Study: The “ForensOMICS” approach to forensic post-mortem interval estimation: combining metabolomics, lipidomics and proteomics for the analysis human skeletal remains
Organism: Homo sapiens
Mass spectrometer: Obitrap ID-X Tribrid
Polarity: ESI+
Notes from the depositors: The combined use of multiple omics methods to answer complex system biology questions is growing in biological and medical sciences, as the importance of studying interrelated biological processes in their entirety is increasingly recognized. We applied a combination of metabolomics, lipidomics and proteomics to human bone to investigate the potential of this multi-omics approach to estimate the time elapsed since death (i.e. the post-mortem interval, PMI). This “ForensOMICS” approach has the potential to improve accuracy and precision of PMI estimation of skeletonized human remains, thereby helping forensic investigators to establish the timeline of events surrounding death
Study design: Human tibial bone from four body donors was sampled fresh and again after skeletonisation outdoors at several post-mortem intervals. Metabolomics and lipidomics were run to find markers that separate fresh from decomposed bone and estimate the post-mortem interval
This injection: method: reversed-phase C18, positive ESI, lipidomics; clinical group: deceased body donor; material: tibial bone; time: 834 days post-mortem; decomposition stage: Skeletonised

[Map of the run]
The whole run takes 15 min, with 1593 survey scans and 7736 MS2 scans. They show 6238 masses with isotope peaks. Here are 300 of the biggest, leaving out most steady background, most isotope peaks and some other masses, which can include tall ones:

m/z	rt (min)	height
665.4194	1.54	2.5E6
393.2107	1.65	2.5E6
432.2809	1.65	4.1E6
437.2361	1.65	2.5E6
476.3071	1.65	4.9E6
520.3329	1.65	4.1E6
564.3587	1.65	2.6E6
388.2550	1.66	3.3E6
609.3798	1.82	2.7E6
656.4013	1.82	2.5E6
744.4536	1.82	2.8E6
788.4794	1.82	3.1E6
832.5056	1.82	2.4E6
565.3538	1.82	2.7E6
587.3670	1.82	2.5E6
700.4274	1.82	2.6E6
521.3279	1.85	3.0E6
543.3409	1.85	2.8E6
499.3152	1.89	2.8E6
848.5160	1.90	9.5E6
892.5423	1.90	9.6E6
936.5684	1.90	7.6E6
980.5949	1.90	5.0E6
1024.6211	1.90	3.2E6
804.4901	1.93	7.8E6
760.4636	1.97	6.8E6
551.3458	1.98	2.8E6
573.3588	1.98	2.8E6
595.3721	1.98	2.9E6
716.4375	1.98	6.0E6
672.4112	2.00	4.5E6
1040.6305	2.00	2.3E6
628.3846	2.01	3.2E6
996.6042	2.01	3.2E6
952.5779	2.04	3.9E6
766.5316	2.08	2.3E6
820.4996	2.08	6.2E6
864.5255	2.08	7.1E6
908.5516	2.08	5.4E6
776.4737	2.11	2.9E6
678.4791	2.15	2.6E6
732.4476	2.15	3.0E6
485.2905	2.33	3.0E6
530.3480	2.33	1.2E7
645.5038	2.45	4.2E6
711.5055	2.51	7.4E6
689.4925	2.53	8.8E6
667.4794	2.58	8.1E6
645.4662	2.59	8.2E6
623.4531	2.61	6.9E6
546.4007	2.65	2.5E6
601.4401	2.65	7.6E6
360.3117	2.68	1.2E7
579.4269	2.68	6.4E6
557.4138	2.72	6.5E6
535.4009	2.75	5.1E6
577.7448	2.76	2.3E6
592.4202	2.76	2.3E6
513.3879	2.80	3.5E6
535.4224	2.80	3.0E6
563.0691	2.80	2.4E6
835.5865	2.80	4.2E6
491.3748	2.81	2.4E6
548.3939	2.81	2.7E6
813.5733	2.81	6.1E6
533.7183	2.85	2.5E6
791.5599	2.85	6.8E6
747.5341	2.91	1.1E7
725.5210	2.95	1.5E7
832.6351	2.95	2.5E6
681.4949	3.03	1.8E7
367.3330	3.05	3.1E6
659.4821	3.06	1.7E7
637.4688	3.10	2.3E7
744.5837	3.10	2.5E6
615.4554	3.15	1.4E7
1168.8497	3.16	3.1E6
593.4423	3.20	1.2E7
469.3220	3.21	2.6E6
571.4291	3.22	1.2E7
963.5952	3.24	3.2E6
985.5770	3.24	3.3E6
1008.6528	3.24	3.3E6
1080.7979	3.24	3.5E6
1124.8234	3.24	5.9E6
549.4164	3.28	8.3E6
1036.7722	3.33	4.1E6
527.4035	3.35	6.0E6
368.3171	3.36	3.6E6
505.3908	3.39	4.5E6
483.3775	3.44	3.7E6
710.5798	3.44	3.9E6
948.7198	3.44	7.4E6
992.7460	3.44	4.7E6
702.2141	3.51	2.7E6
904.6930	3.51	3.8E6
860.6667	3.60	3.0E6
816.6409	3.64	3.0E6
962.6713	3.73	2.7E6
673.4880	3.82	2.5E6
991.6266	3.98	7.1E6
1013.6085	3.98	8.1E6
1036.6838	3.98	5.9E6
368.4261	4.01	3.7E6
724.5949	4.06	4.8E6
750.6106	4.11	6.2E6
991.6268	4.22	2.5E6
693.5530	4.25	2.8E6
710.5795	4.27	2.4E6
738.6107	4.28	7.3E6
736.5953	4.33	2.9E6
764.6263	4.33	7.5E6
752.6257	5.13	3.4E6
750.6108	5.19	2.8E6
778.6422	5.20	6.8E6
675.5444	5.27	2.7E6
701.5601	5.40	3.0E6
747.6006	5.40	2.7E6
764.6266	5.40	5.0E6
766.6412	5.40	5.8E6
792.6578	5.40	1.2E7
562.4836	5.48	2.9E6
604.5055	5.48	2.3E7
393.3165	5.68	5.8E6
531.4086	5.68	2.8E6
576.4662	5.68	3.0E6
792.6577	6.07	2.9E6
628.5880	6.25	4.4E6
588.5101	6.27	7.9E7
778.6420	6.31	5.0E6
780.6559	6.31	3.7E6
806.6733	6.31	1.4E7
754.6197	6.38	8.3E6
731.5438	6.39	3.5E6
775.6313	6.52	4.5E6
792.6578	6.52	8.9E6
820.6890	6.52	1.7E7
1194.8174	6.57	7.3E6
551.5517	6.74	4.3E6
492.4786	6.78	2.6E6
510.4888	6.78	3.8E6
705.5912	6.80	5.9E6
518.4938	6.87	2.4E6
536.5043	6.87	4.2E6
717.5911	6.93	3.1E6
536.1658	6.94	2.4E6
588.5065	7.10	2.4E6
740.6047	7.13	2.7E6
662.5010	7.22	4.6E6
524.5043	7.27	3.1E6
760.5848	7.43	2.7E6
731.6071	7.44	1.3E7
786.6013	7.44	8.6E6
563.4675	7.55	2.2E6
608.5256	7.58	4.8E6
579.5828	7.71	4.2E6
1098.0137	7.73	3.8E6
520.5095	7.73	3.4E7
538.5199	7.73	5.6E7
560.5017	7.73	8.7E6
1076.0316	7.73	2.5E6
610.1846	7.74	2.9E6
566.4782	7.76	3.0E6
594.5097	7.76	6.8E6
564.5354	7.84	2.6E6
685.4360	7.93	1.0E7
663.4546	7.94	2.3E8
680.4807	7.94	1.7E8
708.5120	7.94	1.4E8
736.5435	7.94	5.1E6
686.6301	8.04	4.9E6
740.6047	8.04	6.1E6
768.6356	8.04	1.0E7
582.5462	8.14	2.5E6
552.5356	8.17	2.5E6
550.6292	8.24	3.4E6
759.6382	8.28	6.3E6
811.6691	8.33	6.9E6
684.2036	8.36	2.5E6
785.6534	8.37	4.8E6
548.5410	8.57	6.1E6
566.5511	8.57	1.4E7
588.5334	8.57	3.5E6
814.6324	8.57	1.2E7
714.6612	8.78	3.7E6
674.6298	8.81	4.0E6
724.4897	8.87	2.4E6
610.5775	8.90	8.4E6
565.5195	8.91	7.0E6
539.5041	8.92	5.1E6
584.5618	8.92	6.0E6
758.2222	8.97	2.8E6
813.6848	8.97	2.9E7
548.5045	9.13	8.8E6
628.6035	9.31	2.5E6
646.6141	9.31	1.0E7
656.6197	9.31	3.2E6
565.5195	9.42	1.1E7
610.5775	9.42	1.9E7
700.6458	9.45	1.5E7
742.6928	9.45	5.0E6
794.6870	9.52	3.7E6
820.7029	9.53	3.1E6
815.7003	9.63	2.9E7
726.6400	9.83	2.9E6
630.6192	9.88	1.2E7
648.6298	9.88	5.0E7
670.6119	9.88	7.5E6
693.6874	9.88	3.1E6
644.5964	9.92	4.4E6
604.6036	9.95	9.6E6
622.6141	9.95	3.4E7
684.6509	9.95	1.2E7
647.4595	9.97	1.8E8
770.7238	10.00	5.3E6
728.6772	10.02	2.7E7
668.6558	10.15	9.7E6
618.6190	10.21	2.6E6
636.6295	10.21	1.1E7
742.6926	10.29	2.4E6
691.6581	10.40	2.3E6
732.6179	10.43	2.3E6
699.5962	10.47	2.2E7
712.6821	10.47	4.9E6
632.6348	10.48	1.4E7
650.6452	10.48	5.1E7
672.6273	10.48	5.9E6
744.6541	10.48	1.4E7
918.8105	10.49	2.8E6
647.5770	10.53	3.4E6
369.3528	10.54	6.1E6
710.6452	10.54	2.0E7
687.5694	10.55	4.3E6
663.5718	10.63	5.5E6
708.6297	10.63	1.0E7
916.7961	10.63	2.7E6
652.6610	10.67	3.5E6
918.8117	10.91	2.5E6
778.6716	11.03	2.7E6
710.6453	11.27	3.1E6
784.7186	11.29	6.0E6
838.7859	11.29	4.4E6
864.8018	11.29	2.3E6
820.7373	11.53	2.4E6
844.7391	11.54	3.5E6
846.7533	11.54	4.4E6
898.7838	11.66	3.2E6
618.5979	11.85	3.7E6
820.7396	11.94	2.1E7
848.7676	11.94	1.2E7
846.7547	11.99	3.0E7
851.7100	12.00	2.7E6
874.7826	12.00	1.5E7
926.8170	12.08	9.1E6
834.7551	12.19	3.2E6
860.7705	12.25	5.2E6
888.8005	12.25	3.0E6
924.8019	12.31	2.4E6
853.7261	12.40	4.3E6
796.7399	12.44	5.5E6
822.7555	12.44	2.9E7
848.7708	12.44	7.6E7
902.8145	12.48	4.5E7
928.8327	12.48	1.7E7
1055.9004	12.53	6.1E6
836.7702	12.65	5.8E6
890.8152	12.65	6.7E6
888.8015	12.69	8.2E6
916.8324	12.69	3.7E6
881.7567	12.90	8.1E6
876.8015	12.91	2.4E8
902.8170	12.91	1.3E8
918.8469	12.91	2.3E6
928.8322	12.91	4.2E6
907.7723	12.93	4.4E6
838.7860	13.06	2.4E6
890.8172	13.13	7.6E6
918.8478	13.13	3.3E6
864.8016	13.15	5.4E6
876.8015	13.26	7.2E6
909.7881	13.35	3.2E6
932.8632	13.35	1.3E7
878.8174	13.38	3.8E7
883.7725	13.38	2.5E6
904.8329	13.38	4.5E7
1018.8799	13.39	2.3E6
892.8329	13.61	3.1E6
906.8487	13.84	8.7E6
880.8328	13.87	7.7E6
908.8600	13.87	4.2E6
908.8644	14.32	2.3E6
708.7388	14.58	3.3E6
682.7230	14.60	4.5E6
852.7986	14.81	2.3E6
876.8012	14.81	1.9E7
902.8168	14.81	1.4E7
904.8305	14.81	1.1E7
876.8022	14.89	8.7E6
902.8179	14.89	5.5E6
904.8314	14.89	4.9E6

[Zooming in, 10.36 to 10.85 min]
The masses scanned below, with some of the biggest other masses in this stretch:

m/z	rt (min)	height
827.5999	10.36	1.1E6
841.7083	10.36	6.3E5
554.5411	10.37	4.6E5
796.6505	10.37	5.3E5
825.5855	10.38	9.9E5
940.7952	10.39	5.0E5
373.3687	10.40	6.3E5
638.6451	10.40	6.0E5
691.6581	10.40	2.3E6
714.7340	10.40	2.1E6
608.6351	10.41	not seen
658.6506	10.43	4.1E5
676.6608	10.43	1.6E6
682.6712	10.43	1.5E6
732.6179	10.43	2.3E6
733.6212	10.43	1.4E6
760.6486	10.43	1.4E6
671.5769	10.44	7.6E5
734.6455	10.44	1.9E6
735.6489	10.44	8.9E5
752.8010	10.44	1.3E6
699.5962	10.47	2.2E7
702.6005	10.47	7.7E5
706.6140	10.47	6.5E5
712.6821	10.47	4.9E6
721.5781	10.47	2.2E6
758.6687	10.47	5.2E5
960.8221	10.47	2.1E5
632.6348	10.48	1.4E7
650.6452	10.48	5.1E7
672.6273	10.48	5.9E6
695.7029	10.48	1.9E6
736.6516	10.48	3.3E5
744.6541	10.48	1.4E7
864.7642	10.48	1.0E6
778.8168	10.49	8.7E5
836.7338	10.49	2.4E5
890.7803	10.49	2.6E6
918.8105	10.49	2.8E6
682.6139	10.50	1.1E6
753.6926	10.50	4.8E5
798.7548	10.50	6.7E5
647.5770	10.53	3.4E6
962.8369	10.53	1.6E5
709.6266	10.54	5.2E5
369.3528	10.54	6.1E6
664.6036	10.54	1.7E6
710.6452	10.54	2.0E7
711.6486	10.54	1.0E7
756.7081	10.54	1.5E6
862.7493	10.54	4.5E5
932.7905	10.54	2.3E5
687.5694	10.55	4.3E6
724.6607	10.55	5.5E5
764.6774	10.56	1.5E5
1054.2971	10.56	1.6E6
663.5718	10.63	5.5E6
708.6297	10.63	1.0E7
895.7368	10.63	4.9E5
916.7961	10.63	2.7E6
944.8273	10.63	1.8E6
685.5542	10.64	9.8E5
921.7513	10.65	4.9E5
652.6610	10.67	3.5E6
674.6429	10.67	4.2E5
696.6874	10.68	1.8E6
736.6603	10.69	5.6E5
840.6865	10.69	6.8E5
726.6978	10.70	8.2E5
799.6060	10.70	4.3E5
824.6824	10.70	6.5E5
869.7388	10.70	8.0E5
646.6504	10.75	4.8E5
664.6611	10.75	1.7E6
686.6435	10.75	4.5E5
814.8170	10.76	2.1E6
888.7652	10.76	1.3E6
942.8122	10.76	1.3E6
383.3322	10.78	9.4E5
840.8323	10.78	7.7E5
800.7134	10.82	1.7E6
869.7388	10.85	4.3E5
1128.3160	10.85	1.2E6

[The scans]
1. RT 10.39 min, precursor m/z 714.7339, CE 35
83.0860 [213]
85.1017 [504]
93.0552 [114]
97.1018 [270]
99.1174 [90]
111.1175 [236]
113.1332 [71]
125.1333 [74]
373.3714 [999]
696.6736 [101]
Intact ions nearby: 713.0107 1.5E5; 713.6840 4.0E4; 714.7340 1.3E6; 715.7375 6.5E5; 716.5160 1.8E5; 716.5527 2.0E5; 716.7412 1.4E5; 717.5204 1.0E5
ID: Fragments with one fitting formula: 93.0552 C3H9O3+, 85.1017 C6H13+, 83.0860 C6H11+.

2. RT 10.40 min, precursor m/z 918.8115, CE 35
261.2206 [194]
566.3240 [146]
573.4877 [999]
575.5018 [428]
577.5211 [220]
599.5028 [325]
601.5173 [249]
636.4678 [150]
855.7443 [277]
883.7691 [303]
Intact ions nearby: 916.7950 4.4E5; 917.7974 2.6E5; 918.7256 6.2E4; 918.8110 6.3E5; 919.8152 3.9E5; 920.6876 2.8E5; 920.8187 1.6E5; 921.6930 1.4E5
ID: C57H108NO7+; most likely C57H104O7 as [M+NH4]+. No structure assigned. This scan alone may not settle the call. Confidence 0.80.
Peak formulas, by exact mass: 261.2206 C18H29O+ | 573.4877 C37H65O4+ | 575.5018 C37H67O4+ | 601.5173 C39H69O4+ | 855.7443 C55H99O6+

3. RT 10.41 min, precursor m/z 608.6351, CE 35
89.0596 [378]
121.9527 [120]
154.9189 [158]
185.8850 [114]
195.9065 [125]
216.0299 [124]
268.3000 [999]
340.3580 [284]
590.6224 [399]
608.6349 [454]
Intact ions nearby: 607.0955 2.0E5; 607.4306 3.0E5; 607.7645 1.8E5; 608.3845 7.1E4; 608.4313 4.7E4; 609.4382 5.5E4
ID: C40H82NO2+; most likely C40H81NO2 as [M+H]+. No structure assigned. Confidence 0.90.
Ranked candidates for C40H81NO2 [M+H]+: N-[(2S,3R)-3-hydroxyoctadecan-2-yl]docosanamide, CCCCCCCCCCCCCCCCCCCCCC(=O)NC(C)C(O)CCCCCCCCCCCCCCC: 16% | not listed: 84%
Peak formulas, by exact mass: 268.3000 C18H38N+ | 340.3580 C22H46NO+ | 590.6224 C40H80NO+ (H2O lost) | 608.6349 precursor

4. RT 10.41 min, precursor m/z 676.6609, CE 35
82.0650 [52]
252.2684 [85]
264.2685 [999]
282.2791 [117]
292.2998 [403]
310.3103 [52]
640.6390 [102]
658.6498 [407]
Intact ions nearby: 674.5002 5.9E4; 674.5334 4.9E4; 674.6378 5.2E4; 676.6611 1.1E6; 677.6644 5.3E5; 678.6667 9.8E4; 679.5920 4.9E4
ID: ceramide; Cer 44:2;O2; C44H85NO3; [M+H]+. Sum composition; the individual chains are not resolved.
Peak formulas, by exact mass: 82.0650 C5H8N+ | 252.2684 C17H34N+ | 264.2685 C18H34N+ | 282.2791 C18H36NO+ | 292.2998 C20H38N+ | 310.3103 C20H40NO+ | 640.6390 C44H82NO+ (2 H2O lost) | 658.6498 C44H84NO2+ (H2O lost)

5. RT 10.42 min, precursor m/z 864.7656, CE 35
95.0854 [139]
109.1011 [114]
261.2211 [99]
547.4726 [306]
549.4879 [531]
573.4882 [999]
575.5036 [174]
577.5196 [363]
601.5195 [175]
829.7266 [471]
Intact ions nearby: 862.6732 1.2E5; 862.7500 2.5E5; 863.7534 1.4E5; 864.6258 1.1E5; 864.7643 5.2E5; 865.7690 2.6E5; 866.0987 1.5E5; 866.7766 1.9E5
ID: The ion is C53H102NO7+. Confidence 0.96.
Peak formulas, by exact mass: 95.0854 C7H11+ | 109.1011 C8H13+ | 261.2211 C18H29O+ | 547.4726 C35H63O4+ | 549.4879 C35H65O4+ | 575.5036 C37H67O4+ | 577.5196 C37H69O4+ | 829.7266 C53H97O6+ (H2O + NH3 lost)

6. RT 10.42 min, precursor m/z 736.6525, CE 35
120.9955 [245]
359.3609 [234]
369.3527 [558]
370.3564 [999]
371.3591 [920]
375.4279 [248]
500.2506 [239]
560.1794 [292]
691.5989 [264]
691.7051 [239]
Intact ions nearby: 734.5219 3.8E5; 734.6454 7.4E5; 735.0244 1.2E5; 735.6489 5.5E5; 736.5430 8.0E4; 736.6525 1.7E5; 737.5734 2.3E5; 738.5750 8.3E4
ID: Best ion formula, uncertain: C49H84NO3+. What was isolated is the M+2 isotope of that ion.

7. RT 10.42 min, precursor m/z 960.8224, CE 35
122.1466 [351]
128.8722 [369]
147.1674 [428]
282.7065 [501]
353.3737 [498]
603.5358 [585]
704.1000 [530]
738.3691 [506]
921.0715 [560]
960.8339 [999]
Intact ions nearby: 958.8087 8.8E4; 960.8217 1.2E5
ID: Best ion formula, uncertain: C59H110NO8+. This scan alone may not settle the call. Some main peaks are unassigned, so the spectrum may be mixed.

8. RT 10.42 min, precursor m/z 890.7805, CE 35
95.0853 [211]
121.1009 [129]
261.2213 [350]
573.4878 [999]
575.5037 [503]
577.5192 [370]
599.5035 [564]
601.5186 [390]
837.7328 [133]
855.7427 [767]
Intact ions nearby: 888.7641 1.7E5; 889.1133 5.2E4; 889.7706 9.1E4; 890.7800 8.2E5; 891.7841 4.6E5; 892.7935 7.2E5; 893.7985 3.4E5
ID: C55H104NO7+; most likely C55H100O7 as [M+NH4]+. No structure assigned. Confidence 0.95.
Peak formulas, by exact mass: 95.0853 C7H11+ | 121.1009 C9H13+ | 261.2213 C18H29O+ | 573.4878 C37H65O4+ | 575.5037 C37H67O4+ | 577.5192 C37H69O4+ | 601.5186 C39H69O4+ | 837.7328 C55H97O5+ (2 H2O + NH3 lost) | 855.7427 C55H99O6+ (H2O + NH3 lost)

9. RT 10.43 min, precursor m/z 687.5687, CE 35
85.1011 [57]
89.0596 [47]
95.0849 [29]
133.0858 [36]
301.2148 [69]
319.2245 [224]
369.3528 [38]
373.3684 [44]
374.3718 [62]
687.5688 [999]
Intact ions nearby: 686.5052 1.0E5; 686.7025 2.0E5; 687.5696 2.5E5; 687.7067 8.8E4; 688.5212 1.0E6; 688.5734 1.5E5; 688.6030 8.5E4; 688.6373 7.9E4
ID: Likely the lipid CE 18:2;O (C45H76O3, [M+Na]+). This ion alone may not settle the call. Confidence 0.81.
Peak formulas, by exact mass: 85.1011 C6H13+ | 95.0849 C7H11+ | 319.2245 C18H32NaO3+ | 373.3684 C23H49O3+ | 687.5688 precursor

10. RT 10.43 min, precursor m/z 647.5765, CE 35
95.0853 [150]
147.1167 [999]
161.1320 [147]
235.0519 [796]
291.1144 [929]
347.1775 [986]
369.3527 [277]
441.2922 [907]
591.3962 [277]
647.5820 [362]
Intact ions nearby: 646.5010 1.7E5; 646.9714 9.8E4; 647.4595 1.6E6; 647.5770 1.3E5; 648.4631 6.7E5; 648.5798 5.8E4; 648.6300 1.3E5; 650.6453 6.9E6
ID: Best ion formula, uncertain: C45H75O2+. This scan alone may not settle the call. The spectrum may be mixed.

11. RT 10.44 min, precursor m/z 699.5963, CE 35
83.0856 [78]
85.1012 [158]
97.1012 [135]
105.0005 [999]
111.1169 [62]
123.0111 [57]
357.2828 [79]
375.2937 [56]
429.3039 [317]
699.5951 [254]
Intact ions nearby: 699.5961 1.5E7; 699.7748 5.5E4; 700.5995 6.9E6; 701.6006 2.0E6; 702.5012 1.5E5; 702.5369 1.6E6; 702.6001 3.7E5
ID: Best ion formula, uncertain: C42H83O5S+. Confidence 0.58.
Ranked candidates for C42H82O5S [M+H]+: octadecyl 3-(3-octadecoxy-3-oxopropyl)sulfinylpropanoate, CCCCCCCCCCCCCCCCCCOC(=O)CCS(=O)CCC(=O)OCCCCCCCCCCCCCCCCCC: 23% | CC(C)CCCCCCCCCCCCCCCOC(=O)CC[S+]([O-])CCC(=O)OCCCCCCCCCCCCCCCC(C)C (in silico): 3% | not listed: 74%
Peak formulas, by exact mass: 83.0856 C6H11+ | 85.1012 C6H13+ | 97.1012 C7H13+ | 105.0005 C3H5O2S+ | 111.1169 C8H15+ | 123.0111 C3H7O3S+ | 357.2828 C21H41O2S+ | 375.2937 C21H43O3S+ | 429.3039 C24H45O4S+ | 699.5951 precursor

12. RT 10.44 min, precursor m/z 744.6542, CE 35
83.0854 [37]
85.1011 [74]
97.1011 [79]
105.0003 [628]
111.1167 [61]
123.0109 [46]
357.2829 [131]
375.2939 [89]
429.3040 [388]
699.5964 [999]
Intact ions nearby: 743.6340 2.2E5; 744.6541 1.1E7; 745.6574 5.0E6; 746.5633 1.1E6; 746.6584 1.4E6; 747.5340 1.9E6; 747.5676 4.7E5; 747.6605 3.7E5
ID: Mass differences fit C2H7N to 699.5964. Fragments with one fitting formula: 111.1167 C8H15+, 97.1011 C7H13+, 85.1011 C6H13+. Ranked ion formulas (unconfirmed): C44H90NO5S+, score 0.13.

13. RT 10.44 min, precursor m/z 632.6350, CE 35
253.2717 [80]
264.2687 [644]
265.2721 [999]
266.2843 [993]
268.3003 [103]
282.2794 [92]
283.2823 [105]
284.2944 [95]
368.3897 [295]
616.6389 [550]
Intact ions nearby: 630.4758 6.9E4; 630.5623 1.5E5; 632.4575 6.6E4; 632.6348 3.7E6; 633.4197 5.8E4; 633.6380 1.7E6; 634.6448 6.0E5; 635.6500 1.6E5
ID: The ion is C42H82NO2+. Confidence 0.95.
Peak formulas, by exact mass: 264.2687 C18H34N+ | 266.2843 C18H36N+ | 268.3003 C18H38N+ | 282.2794 C18H36NO+ | 284.2944 C18H38NO+ | 368.3897 C24H50NO+

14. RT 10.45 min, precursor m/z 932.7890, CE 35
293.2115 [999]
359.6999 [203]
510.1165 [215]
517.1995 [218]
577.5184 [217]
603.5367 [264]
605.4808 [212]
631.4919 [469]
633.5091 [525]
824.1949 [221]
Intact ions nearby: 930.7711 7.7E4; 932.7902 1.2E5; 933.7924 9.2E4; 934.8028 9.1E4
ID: Best ion formula, uncertain: C57H106NO8+.
Peak formulas, by exact mass: 293.2115 C18H29O3+ | 577.5184 C37H69O4+ | 603.5367 C39H71O4+ | 631.4919 C39H67O6+ | 633.5091 C39H69O6+

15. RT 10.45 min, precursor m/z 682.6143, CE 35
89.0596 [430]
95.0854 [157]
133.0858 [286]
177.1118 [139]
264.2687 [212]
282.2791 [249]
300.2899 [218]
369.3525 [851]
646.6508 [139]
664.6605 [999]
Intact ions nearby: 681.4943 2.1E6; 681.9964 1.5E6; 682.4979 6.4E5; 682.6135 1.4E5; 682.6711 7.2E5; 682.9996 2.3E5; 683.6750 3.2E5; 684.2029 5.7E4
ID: The ion is C45H80NO3+. This scan alone may not settle the call. Confidence 0.93. The spectrum may be mixed.
Peak formulas, by exact mass: 95.0854 C7H11+ | 264.2687 C18H34N+ | 282.2791 C18H36NO+ | 300.2899 C18H38NO2+ | 369.3525 C27H45+

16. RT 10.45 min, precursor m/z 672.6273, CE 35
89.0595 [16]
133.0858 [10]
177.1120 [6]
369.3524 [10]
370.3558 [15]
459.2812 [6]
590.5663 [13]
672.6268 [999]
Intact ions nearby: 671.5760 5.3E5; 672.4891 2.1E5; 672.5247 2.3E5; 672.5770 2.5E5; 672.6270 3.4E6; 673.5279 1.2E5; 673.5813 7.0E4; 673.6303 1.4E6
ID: Lipid Cer 42:1;O2 (C42H83NO3, [M+Na]+); chains and positions are not fixed. This ion alone may not settle the call. Confidence 0.91.
Peak formulas, by exact mass: 369.3524 C27H45+ | 672.6268 precursor

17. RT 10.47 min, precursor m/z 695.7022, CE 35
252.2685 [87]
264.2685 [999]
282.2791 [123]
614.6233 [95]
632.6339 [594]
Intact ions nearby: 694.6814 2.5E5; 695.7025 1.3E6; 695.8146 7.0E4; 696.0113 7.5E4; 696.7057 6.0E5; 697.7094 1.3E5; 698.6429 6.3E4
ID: C44H91N2O3+; most likely C44H87NO3 as [M+NH4]+. No structure assigned. Confidence 0.77.
Peak formulas, by exact mass: 252.2685 C17H34N+ | 264.2685 C18H34N+ | 282.2791 C18H36NO+ | 614.6233 C42H80NO+ | 632.6339 C42H82NO2+

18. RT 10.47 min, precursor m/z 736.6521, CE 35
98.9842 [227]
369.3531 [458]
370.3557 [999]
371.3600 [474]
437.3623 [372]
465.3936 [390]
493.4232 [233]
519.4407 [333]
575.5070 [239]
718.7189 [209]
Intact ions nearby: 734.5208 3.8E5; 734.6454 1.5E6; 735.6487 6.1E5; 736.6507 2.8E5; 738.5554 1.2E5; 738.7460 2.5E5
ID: Best ion formula, uncertain: C49H84NO3+. What was isolated is the M+2 isotope of that ion.

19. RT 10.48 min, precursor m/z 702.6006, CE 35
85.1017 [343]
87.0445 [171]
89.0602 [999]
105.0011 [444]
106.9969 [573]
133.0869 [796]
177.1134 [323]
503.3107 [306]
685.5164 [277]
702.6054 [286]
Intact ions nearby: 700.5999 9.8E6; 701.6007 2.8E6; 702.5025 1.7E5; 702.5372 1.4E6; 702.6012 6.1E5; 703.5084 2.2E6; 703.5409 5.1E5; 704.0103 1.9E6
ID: Fragments with one fitting formula: 89.0602 C4H9O2+, 87.0445 C4H7O2+, 85.1017 C6H13+. Commonly read as 89.0602 (polyethylene glycol unit), though other structures fit. The spectrum may be mixed.

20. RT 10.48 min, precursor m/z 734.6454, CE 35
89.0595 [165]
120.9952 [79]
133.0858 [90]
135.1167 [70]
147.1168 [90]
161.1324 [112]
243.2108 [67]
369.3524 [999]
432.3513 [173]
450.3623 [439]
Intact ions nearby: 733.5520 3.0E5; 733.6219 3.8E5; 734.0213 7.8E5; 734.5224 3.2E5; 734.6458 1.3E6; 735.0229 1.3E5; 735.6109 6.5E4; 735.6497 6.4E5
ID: C49H84NO3+; most likely C49H80O3 as [M+NH4]+. No structure assigned. Confidence 0.82. Class: Steroids and steroid derivatives.
Ranked candidates for C49H80O3 [M+NH4]+: CCCCCc1oc(C=CCCCCCCCCC(=O)OC2CCC3(C)C(=CCC4C3CCC3(C)C(C(C)CCCC(C)C)CCC43)C2)c(C)c1C: 36% | not listed: 64%
Peak formulas, by exact mass: 135.1167 C10H15+ | 147.1168 C11H15+ | 161.1324 C12H17+ | 243.2108 C18H27+ | 369.3524 C27H45+

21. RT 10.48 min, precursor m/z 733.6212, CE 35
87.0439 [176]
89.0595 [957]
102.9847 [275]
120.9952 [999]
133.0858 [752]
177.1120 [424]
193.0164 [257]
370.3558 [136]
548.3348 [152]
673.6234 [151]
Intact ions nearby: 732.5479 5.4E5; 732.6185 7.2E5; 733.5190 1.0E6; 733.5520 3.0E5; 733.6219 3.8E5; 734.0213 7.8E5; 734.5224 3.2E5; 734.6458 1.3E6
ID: Fragments with one fitting formula: 89.0595 C4H9O2+, 87.0439 C4H7O2+. Commonly read as 89.0595 (polyethylene glycol unit), though other structures fit. The spectrum may be mixed.

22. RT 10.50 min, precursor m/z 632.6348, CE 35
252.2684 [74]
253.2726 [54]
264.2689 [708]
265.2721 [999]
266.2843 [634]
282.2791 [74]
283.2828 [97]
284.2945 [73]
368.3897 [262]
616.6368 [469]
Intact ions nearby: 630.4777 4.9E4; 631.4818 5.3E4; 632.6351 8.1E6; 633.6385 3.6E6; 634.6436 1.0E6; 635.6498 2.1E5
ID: The ion is C42H82NO2+. Confidence 0.95.
Peak formulas, by exact mass: 252.2684 C17H34N+ | 264.2689 C18H34N+ | 266.2843 C18H36N+ | 282.2791 C18H36NO+ | 284.2945 C18H38NO+ | 368.3897 C24H50NO+

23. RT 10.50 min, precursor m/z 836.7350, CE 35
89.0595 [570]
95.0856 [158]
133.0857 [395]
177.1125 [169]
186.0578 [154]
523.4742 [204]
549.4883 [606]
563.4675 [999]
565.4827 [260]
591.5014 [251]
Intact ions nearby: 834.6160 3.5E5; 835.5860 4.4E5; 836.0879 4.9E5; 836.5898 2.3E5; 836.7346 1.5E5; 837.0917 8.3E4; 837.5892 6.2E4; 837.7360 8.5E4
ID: Best ion formula, uncertain: C51H98NO7+.
Peak formulas, by exact mass: 95.0856 C7H11+ | 549.4883 C35H65O4+ | 563.4675 C35H63O5+ | 565.4827 C35H65O5+

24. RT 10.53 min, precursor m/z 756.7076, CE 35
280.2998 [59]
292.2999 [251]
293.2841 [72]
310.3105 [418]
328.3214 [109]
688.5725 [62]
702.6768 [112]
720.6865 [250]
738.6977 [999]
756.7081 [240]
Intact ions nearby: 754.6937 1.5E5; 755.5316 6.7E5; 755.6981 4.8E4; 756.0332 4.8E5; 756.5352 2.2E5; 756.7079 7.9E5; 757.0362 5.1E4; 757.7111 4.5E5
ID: Likely the lipid Cer 46:0;O5 (C46H93NO6, [M+H]+). Confidence 0.76.
Peak formulas, by exact mass: 280.2998 C19H38N+ | 292.2999 C20H38N+ | 293.2841 C20H37O+ | 310.3105 C20H40NO+ | 328.3214 C20H42NO2+ | 702.6768 C46H88NO3+ (3 H2O lost) | 720.6865 C46H90NO4+ (2 H2O lost) | 738.6977 C46H92NO5+ (H2O lost) | 756.7081 precursor

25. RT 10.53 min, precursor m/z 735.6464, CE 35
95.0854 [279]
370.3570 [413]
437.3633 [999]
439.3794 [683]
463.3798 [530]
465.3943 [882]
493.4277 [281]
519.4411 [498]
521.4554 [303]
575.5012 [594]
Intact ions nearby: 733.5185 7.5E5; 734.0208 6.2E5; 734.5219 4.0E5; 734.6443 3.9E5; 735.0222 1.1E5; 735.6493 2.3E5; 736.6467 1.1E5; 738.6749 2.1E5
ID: Best ion formula, uncertain: C49H84NO3+. What was isolated is the M+1 isotope of that ion.

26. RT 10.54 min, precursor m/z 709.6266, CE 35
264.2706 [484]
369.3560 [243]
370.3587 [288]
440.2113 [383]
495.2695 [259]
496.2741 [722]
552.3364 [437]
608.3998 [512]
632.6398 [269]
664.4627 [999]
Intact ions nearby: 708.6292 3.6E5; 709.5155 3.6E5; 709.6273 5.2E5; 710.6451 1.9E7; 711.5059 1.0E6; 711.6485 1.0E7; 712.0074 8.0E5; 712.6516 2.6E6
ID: No annotation.

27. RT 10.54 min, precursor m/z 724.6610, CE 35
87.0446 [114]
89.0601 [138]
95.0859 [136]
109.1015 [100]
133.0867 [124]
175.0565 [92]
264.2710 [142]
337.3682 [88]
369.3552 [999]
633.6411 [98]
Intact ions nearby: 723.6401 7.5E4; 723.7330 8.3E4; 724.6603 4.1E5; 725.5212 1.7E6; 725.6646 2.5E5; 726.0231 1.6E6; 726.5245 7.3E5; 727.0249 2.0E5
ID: Fragments with one fitting formula: 109.1015 C8H13+, 95.0859 C7H11+, 89.0601 C4H9O2+, 87.0446 C4H7O2+.

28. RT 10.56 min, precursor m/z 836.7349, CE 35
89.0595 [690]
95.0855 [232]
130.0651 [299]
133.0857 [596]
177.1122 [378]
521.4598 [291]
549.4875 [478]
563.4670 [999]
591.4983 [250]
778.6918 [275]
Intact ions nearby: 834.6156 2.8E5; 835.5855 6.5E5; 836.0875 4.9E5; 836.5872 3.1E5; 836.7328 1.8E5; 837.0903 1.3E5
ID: The ion is C51H98NO7+. Confidence 0.93. Class: Glycerolipids.
Peak formulas, by exact mass: 95.0855 C7H11+ | 549.4875 C35H65O4+ | 563.4670 C35H63O5+ | 591.4983 C37H67O5+ | 778.6918 C48H92NO6+ (C3H6O lost)

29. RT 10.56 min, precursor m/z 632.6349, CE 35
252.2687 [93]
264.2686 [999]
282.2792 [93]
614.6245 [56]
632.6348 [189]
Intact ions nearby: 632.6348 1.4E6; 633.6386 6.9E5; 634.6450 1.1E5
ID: The ion is C42H82NO2+. Confidence 1.00. Class: Sphingolipids.
Peak formulas, by exact mass: 252.2687 C17H34N+ | 264.2686 C18H34N+ | 282.2792 C18H36NO+ | 614.6245 C42H80NO+ (H2O lost) | 632.6348 precursor

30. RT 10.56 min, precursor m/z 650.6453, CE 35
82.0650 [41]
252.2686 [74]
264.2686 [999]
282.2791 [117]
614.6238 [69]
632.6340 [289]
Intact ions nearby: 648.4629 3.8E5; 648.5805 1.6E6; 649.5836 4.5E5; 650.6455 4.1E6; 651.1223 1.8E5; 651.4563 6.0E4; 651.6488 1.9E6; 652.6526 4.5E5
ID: Comes out with scan 16, and the two masses fit one molecule, C42H83NO3, as [M+Na]+ there and [M+H]+ here. ceramide; Cer 18:1;O2/24:0; C42H83NO3; [M+H]+. Double-bond positions are not determined.
Peak formulas, by exact mass: 82.0650 C5H8N+ | 252.2686 C17H34N+ | 264.2686 C18H34N+ | 282.2791 C18H36NO+ | 614.6238 C42H80NO+ (2 H2O lost) | 632.6340 C42H82NO2+ (H2O lost)

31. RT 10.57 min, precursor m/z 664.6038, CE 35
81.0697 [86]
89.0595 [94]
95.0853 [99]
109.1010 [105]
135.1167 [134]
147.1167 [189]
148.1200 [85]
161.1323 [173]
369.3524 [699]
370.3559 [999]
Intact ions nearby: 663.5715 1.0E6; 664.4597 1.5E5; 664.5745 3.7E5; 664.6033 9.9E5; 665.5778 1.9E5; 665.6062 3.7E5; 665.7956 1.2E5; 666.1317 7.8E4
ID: Level 3: CE 18:3 | C45H74O2 | [M+NH4]+.
Peak formulas, by exact mass: 81.0697 C6H9+ | 95.0853 C7H11+ | 109.1010 C8H13+ | 135.1167 C10H15+ | 147.1167 C11H15+ | 161.1323 C12H17+ | 369.3524 C27H45+

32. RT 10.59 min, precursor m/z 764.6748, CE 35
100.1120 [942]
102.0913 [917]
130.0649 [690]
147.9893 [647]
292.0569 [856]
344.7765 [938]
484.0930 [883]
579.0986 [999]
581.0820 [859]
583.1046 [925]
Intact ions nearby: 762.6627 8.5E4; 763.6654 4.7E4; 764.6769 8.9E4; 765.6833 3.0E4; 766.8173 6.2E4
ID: The ion is C47H90NO6+. This scan alone may not settle the call. Some main peaks are unassigned, so the spectrum may be mixed.

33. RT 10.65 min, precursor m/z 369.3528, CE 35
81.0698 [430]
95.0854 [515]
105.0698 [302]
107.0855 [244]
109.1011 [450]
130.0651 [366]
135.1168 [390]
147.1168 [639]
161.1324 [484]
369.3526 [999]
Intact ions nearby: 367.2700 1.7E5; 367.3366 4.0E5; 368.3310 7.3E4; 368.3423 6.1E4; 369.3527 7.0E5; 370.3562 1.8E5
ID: The ion is C27H45+. Confidence 1.00. Class: Steroids and steroid derivatives.
Peak formulas, by exact mass: 81.0698 C6H9+ | 95.0854 C7H11+ | 105.0698 C8H9+ | 107.0855 C8H11+ | 109.1011 C8H13+ | 135.1168 C10H15+ | 147.1168 C11H15+ | 161.1324 C12H17+ | 369.3526 precursor

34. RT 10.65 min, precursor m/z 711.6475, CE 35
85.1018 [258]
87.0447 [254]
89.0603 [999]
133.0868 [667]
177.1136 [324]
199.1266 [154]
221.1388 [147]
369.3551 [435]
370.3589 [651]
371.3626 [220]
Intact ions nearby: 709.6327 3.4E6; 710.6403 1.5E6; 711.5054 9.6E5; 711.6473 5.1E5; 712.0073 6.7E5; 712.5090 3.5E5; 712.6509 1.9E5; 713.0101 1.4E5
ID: Tentatively the lipid CE 20:2;O (C47H80O3, [M+NH4]+). What was isolated is the M+1 isotope of that ion. Confidence 0.74. The spectrum may be mixed.

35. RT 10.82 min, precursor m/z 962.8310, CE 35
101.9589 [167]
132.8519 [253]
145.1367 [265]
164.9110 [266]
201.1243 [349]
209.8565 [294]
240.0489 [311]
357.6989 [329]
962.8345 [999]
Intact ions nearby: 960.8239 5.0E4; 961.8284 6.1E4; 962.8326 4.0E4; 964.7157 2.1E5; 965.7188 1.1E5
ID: Best ion formula, uncertain: C59H110NO8+. What was isolated is the M+2 isotope of that ion.

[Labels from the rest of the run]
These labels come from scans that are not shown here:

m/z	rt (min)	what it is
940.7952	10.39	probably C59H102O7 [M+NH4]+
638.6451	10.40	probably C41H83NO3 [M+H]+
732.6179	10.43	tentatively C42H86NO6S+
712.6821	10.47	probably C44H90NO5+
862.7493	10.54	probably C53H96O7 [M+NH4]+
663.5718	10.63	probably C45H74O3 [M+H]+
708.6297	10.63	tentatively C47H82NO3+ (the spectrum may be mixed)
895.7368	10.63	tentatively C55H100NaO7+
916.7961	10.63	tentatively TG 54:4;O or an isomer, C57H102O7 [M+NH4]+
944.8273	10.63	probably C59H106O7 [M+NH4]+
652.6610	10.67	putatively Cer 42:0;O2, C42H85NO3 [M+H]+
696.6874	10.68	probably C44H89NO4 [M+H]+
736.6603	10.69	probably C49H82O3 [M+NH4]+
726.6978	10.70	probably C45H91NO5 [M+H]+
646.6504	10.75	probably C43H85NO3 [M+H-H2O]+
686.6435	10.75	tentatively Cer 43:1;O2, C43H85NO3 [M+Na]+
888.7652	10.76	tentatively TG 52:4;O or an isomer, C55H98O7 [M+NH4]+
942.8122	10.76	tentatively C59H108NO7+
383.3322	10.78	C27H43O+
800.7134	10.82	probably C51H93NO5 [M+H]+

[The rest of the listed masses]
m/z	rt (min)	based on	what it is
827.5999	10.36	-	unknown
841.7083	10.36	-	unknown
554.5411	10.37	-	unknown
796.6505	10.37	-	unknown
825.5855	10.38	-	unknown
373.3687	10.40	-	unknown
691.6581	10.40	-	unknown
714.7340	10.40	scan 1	unknown
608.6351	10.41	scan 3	probably C40H81NO2 [M+H]+ (not in the survey scan, so doubtful)
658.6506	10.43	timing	probably [M+H-H2O]+ of the molecule that gives 676.6608 (Cer 44:2;O2)
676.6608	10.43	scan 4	Cer 44:2;O2, C44H85NO3 [M+H]+
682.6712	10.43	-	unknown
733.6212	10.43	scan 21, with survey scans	probably an isotope peak of 732.6179
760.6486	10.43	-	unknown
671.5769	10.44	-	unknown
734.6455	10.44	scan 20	probably C49H80O3 [M+NH4]+
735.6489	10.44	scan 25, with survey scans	probably an isotope peak of 734.6455
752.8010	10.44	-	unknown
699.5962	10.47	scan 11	tentatively C42H83O5S+
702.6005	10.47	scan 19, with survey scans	probably an isotope peak of 699.5962
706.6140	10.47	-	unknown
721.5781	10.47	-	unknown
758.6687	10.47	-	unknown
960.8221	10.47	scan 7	tentatively C59H110NO8+ (the spectrum may be mixed)
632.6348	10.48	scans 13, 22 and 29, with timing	probably [M+H-H2O]+ of the molecule that gives 650.6452 (Cer 18:1;O2/24:0)
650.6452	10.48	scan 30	Cer 18:1;O2/24:0, C42H83NO3 [M+H]+
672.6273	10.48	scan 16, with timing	probably [M+Na]+ of the molecule that gives 650.6452 (Cer 18:1;O2/24:0)
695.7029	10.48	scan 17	probably C44H87NO3 [M+NH4]+
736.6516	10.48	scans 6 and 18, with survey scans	probably an isotope peak of 734.6455
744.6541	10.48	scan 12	unknown
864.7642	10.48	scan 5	C53H102NO7+
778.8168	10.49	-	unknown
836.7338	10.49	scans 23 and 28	tentatively C51H98NO7+
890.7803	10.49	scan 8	probably C55H100O7 [M+NH4]+
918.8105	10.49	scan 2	probably C57H104O7 [M+NH4]+
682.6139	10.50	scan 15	probably C45H80NO3+ (the spectrum may be mixed)
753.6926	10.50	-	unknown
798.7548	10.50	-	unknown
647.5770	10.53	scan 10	tentatively C45H75O2+ (the spectrum may be mixed)
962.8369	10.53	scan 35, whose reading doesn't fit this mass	unknown
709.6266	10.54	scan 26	unknown
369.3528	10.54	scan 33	C27H45+
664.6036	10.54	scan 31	CE 18:3, C45H74O2 [M+NH4]+
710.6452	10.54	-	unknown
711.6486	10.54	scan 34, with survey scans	probably an isotope peak of 710.6452
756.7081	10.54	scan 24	likely Cer 46:0;O5, C46H93NO6 [M+H]+
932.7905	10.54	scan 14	tentatively C57H106NO8+
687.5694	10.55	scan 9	likely CE 18:2;O, C45H76O3 [M+Na]+
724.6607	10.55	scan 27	unknown
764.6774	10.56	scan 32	probably C47H90NO6+ (the spectrum may be mixed)
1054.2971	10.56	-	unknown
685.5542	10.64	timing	probably [M+Na]+ of the molecule that gives 663.5718 (C45H74O3)
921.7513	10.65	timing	probably [M+Na]+ of the molecule that gives 916.7961 (tentatively TG 54:4;O or an isomer)
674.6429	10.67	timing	probably [M+Na]+ of the molecule that gives 652.6610 (putatively Cer 42:0;O2)
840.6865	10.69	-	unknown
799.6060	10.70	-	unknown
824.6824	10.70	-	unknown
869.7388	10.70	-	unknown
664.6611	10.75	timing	probably [M+H]+ of the molecule that gives 686.6435 (tentatively Cer 43:1;O2)
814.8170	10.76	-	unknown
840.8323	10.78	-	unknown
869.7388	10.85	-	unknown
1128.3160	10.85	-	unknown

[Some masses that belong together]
- At 10.43 min, 2 masses probably come from one molecule, Cer 44:2;O2 (C44H85NO3): 676.6608 [M+H]+ and 658.6506 [M+H-H2O]+.
- At 10.48 min, 3 masses probably come from one molecule, Cer 18:1;O2/24:0 (C42H83NO3): 650.6452 [M+H]+, 672.6273 [M+Na]+ and 632.6348 [M+H-H2O]+.
- At 10.63 min, 2 masses probably come from one molecule, tentatively TG 54:4;O or an isomer (C57H102O7): 916.7961 [M+NH4]+ and 921.7513 [M+Na]+.
- At 10.63 min, 2 masses probably come from one molecule, C45H74O3: 663.5718 [M+H]+ and 685.5542 [M+Na]+.
- At 10.67 min, 2 masses probably come from one molecule, putatively Cer 42:0;O2 (C42H85NO3): 652.6610 [M+H]+ and 674.6429 [M+Na]+.
- At 10.75 min, 2 masses probably come from one molecule, tentatively Cer 43:1;O2 (C43H85NO3): 686.6435 [M+Na]+ and 664.6611 [M+H]+.